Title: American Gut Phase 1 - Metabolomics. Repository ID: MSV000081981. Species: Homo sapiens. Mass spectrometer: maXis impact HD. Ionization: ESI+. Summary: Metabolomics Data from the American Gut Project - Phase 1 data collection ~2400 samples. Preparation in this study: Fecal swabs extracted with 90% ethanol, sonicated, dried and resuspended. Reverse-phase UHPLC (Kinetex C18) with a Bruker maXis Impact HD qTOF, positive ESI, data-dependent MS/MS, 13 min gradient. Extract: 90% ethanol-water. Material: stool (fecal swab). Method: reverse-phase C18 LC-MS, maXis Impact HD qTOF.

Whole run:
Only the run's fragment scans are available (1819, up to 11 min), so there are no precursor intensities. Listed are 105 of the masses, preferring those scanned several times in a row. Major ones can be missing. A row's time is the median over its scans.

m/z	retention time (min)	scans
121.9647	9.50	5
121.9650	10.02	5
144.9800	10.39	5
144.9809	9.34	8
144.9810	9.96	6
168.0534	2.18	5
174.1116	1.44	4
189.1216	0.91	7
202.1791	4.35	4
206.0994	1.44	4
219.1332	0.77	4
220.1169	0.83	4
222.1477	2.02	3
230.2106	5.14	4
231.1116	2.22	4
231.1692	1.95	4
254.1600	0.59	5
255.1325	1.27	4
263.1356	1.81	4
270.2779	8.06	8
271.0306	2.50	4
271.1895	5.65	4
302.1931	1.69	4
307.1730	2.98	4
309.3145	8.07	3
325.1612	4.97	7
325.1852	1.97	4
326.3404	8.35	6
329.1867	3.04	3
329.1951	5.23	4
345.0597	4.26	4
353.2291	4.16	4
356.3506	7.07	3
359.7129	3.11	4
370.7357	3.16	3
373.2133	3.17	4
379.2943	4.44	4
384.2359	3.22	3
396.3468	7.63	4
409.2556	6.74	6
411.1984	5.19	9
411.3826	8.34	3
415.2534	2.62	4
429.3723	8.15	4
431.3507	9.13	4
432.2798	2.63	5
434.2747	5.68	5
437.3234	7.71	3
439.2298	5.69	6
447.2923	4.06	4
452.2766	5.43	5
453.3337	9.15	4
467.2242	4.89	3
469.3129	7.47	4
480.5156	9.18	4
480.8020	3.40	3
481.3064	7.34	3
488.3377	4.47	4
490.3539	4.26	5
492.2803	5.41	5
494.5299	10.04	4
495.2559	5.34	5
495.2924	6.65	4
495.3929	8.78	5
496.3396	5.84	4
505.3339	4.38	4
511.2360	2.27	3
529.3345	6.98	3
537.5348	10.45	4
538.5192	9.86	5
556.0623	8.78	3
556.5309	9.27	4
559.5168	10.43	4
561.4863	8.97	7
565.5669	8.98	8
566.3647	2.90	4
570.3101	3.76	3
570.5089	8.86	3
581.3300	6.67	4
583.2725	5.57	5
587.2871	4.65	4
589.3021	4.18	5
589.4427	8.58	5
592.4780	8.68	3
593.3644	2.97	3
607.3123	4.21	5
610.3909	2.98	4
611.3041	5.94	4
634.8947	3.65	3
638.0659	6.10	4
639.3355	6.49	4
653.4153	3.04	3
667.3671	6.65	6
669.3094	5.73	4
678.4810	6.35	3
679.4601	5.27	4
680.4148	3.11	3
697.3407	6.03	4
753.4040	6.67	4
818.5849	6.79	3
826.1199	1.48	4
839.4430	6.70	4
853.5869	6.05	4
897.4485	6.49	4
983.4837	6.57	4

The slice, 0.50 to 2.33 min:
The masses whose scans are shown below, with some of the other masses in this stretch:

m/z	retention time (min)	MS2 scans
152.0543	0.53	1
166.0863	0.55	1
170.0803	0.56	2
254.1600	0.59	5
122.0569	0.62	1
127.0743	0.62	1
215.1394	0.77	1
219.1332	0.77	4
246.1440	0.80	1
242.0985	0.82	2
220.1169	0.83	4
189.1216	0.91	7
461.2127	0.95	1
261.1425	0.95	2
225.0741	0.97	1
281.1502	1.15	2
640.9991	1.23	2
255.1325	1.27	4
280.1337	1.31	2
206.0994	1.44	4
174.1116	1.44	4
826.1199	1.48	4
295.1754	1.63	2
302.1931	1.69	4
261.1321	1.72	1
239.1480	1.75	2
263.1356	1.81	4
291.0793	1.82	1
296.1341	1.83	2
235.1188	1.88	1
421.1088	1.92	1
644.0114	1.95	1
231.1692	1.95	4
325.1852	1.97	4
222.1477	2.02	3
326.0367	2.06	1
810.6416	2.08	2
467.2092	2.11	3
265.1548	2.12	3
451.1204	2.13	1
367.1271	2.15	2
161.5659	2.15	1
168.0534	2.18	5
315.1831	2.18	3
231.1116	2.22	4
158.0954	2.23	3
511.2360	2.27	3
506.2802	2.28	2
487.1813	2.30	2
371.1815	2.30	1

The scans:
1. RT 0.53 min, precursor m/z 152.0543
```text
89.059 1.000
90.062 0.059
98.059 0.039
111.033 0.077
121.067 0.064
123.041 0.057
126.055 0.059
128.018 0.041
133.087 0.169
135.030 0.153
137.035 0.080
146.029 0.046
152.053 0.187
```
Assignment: The ion is C4H10NO5+. A better scan would help confirm this.

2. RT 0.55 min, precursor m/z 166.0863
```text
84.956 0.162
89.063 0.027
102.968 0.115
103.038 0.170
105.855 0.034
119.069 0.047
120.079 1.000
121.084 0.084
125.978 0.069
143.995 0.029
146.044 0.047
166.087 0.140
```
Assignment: Ion C9H12NO2+, likely [M+H]+ of C9H11NO2; structure open. A better scan would help confirm this.
Annotated peaks:
- m/z 120.079 C8H10N+ loss of CH2O2
- m/z 166.087 precursor
Chance of each structure for C9H11NO2 [M+H]+:
- Phenylalanine, NC(Cc1ccccc1)C(=O)O, p=21%
- other, p=79%

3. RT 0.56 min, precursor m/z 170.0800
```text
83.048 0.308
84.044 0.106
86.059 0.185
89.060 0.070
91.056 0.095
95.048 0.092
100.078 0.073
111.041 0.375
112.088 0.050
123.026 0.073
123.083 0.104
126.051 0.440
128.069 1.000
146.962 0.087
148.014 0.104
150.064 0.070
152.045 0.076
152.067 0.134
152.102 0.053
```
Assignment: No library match. No formula scored well. Losses from the precursor: C2H2O to 128.069. By mass alone: 89.060 C4H9O2+, 86.059 C4H8NO+, 84.044 C4H6NO+.

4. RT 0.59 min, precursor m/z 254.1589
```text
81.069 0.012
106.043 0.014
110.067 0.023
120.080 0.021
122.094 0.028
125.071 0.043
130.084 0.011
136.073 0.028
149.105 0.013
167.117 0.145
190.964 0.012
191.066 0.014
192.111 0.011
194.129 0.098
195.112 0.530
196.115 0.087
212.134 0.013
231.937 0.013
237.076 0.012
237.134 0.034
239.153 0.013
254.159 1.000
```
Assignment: Tentatively Verpacamide A, NC(N)=NCCCC1NC(=O)C2CCCN2C1=O or a related isomer (C11H19N5O2, [M+H]+).
Annotated peaks:
- m/z 125.071 C6H9N2O+ loss of C5H11N3O
- m/z 167.117 C9H15N2O+ loss of C2H5N3O
- m/z 194.129 C10H16N3O+ loss of CH4N2O
- m/z 195.112 C10H15N2O2+ loss of CH5N3
- m/z 237.134 C11H17N4O2+ loss of NH3
- m/z 254.159 precursor

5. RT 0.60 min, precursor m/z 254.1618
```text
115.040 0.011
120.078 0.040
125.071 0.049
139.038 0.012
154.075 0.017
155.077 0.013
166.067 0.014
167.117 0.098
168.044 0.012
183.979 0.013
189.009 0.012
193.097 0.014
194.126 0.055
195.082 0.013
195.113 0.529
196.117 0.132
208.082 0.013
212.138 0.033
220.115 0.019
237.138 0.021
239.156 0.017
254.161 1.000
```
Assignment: Tentatively Verpacamide A, NC(N)=NCCCC1NC(=O)C2CCCN2C1=O or a related isomer (C11H19N5O2, [M+H]+).
Annotated peaks:
- m/z 125.071 C6H9N2O+ loss of C5H11N3O
- m/z 167.117 C9H15N2O+ loss of C2H5N3O
- m/z 195.113 C10H15N2O2+ loss of CH5N3
- m/z 212.138 C10H18N3O2+ loss of CH2N2
- m/z 254.161 precursor

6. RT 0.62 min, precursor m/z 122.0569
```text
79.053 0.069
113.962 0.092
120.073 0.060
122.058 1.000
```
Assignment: Tentative composition C5H9NNaO+. Another ion of the same compound would help confirm this.

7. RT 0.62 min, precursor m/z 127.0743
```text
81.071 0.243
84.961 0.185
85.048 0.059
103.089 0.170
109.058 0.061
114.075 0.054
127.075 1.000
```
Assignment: Tentative composition C7H11O2+. A better scan would help confirm this.

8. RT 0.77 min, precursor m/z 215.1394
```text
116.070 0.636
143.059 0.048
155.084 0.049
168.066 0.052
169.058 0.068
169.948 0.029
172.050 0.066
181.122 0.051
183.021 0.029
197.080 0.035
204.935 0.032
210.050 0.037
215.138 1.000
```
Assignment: Ion C10H19N2O3+, likely [M+H]+ of C10H18N2O3; structure open. Class: Carboxylic acids and derivatives. A better scan would help confirm this.
Annotated peaks:
- m/z 116.070 C5H10NO2+ loss of C5H9NO
- m/z 215.138 precursor

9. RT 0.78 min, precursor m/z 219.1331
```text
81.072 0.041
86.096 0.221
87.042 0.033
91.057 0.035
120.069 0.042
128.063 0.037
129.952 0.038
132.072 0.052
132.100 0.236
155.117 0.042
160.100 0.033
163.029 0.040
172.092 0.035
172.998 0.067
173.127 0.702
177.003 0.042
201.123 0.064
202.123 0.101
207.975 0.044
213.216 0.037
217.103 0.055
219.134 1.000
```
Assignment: Ion C9H19N2O4+, likely [M+H]+ of C9H18N2O4; structure open.
Annotated peaks:
- m/z 86.096 C5H12N+ loss of C4H7NO4
- m/z 155.117 C8H15N2O+ loss of CH2O2 + H2O
- m/z 173.127 C8H17N2O2+ loss of CH2O2
- m/z 201.123 C9H17N2O3+ loss of H2O
- m/z 219.134 precursor
Chance of each structure for C9H18N2O4 [M+H]+:
- CC(C)CC(NC(=O)C(O)CN)C(=O)O, p=31%
- Serylleucine, CC(C)CC(NC(=O)C(N)CO)C(=O)O, p=23%
- other, p=46%

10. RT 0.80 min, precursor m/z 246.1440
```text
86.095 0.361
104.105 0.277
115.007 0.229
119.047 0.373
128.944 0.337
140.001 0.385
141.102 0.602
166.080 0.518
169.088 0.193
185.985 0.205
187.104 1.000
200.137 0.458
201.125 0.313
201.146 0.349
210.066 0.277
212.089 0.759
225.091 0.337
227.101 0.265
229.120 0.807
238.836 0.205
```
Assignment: The ion is C10H20N3O4+. A better scan would help confirm this.

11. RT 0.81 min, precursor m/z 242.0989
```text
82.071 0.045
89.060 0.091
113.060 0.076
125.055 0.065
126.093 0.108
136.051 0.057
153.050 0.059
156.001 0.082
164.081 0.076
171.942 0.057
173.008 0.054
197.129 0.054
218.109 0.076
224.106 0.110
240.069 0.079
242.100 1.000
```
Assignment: The ion is C9H17NNaO5+. Another ion of the same compound would help confirm this.

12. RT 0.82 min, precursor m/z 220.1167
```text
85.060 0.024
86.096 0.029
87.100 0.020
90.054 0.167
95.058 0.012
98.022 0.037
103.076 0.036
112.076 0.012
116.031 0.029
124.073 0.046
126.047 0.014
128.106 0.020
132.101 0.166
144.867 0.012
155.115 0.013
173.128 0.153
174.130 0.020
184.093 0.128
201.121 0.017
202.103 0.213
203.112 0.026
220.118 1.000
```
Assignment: The ion is C9H18NO5+.

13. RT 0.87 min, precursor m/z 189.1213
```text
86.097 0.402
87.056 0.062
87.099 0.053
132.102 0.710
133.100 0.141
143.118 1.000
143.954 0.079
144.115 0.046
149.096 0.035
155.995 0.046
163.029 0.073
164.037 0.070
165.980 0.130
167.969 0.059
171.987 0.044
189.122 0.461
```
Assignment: Ion C8H17N2O3+, likely [M+H]+ of C8H16N2O3; structure open.
Annotated peaks:
- m/z 86.097 C5H12N+ loss of C3H5NO3
- m/z 87.056 C3H7N2O+ loss of C5H10O2
- m/z 132.102 C6H14NO2+ loss of C2H3NO
- m/z 143.118 C7H15N2O+ loss of CH2O2
- m/z 189.122 precursor
Chance of each structure for C8H16N2O3 [M+H]+:
- Gly-Ile, CCC(C)C(NC(=O)CN)C(=O)O, p=13%
- Gly-Leu, CC(C)CC(NC(=O)CN)C(=O)O, p=7%
- other, p=80%

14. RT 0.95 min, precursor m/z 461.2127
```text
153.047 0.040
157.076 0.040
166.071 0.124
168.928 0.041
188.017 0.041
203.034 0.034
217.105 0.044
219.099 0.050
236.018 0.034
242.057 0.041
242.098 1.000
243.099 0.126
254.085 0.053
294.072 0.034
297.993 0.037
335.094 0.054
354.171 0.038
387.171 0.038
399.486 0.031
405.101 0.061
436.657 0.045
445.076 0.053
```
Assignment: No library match. No formula scored well.

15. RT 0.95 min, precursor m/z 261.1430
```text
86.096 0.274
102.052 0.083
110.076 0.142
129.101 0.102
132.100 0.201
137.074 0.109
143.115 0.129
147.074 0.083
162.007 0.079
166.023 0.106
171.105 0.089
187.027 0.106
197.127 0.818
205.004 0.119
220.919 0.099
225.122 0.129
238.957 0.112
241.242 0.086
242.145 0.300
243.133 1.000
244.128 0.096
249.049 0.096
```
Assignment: Ion C11H21N2O5+, likely [M+H]+ of C11H20N2O5; structure open.
Annotated peaks:
- m/z 86.096 C5H12N+ loss of C6H9NO5
- m/z 129.101 C6H13N2O+ loss of C5H8O4
- m/z 132.100 C6H14NO2+ loss of C5H7NO3
- m/z 197.127 C10H17N2O2+ loss of CH2O2 + H2O
- m/z 225.122 C11H17N2O3+ loss of 2 H2O
- m/z 243.133 C11H19N2O4+ loss of H2O

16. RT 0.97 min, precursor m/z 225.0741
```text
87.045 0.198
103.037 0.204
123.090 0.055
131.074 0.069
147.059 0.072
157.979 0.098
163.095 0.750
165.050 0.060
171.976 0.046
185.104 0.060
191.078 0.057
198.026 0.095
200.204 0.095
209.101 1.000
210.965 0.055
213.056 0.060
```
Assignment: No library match. No formula scored well. By mass alone: 103.037 C4H7O3+, 87.045 C4H7O2+.

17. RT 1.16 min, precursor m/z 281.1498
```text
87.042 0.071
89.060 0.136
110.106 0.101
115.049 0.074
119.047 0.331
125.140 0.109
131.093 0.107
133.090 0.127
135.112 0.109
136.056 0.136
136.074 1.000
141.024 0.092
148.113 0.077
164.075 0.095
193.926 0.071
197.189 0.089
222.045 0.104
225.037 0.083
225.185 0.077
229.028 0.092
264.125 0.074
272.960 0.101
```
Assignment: Ion C14H21N2O4+, likely [M+H]+ of C14H20N2O4; structure open. Class: Carboxylic acids and derivatives.
Annotated peaks:
- m/z 115.049 C4H7N2O2+ loss of C10H14O2
- m/z 135.112 C5H15N2O2+ loss of C9H6O2
- m/z 136.074 C8H10NO+ loss of C6H11NO3

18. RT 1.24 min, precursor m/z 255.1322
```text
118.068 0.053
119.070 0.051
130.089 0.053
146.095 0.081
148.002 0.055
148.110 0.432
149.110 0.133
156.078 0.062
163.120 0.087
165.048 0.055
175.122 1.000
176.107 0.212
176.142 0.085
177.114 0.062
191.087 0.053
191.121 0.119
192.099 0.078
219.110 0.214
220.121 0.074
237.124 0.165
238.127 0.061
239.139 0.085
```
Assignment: [M+H]+ of C12H18N2O4; best candidate, uncertain: pyrraline, NC(CCCCn1c(C=O)ccc1CO)C(=O)O.
Annotated peaks:
- m/z 119.070 C5H11O3+ loss of C7H8N2O
- m/z 146.095 C10H12N+ loss of C2H7NO4
- m/z 148.110 C10H14N+ loss of C2H5NO4
- m/z 175.122 C11H15N2+ loss of CH4O4
- m/z 176.107 C11H14NO+ loss of CH5NO3
- m/z 192.099 C11H14NO2+ loss of CH5NO2
- m/z 219.110 C12H15N2O2+ loss of 2 H2O
- m/z 237.124 C12H17N2O3+ loss of H2O
Chance of each structure for C12H18N2O4 [M+H]+:
- pyrraline, NC(CCCCn1c(C=O)ccc1CO)C(=O)O, p=60%
- other, p=40%

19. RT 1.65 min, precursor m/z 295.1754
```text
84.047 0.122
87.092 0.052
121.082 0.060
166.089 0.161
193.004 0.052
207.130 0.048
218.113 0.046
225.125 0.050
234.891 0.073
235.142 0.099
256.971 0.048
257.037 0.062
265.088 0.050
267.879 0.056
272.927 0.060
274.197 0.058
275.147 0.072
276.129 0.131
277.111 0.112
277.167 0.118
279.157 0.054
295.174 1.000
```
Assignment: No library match. No formula scored well. By mass alone: 87.092 C4H11N2+.

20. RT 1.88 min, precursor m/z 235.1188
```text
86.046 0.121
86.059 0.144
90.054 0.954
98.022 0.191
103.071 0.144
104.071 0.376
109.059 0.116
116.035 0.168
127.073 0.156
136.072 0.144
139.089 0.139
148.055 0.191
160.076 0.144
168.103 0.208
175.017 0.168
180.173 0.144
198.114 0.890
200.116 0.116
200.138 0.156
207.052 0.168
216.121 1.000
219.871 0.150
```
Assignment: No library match. No formula scored well. By mass alone: 104.071 C4H10NO2+, 90.054 C3H8NO2+, 86.059 C4H8NO+.

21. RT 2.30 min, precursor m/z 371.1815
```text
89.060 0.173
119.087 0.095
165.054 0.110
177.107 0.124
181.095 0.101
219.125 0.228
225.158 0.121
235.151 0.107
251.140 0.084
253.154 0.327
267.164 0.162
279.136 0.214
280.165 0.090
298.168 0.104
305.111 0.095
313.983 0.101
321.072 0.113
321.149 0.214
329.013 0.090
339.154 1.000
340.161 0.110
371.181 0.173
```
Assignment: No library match. No formula scored well. Losses from the precursor: CH4O to 339.154. By mass alone: 89.060 C4H9O2+.

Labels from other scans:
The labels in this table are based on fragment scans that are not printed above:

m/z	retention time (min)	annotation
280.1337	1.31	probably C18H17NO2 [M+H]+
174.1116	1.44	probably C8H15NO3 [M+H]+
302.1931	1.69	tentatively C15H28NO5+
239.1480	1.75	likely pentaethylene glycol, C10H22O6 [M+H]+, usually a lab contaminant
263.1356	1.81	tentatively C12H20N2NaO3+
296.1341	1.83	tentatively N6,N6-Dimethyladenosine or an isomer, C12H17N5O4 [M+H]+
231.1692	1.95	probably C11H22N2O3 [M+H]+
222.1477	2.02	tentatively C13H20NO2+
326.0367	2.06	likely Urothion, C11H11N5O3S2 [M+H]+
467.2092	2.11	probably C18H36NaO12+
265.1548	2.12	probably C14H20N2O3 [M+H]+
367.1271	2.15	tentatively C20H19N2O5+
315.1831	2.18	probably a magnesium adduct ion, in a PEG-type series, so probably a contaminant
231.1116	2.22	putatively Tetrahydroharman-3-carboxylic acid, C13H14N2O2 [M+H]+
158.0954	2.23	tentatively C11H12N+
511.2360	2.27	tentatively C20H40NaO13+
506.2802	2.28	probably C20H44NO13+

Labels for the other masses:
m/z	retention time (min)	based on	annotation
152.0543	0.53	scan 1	probably C4H10NO5+
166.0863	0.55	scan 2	probably C9H11NO2 [M+H]+
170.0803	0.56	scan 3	unknown
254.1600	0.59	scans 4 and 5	tentatively Verpacamide A or an isomer, C11H19N5O2 [M+H]+
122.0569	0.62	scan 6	tentatively C5H9NNaO+
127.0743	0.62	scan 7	tentatively C7H11O2+
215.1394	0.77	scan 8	probably C10H18N2O3 [M+H]+
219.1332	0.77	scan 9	probably C9H18N2O4 [M+H]+
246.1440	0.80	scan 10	probably C10H20N3O4+
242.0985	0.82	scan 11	probably C9H17NNaO5+
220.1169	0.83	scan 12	probably C9H18NO5+
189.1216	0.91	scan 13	probably C8H16N2O3 [M+H]+
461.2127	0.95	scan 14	unknown
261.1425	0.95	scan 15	probably C11H20N2O5 [M+H]+
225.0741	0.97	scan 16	unknown
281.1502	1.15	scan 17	probably C14H20N2O4 [M+H]+
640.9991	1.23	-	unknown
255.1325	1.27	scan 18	tentatively pyrraline, C12H18N2O4 [M+H]+
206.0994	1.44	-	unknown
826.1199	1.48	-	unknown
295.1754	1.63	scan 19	unknown
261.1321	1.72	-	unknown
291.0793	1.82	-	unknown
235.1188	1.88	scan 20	unknown
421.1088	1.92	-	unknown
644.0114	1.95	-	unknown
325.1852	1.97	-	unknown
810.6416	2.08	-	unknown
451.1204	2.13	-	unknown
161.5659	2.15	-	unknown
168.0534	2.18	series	likely a PEG-type polymer or detergent, one of a series 44.026 Da apart in neutral mass
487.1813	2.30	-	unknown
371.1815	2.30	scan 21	unknown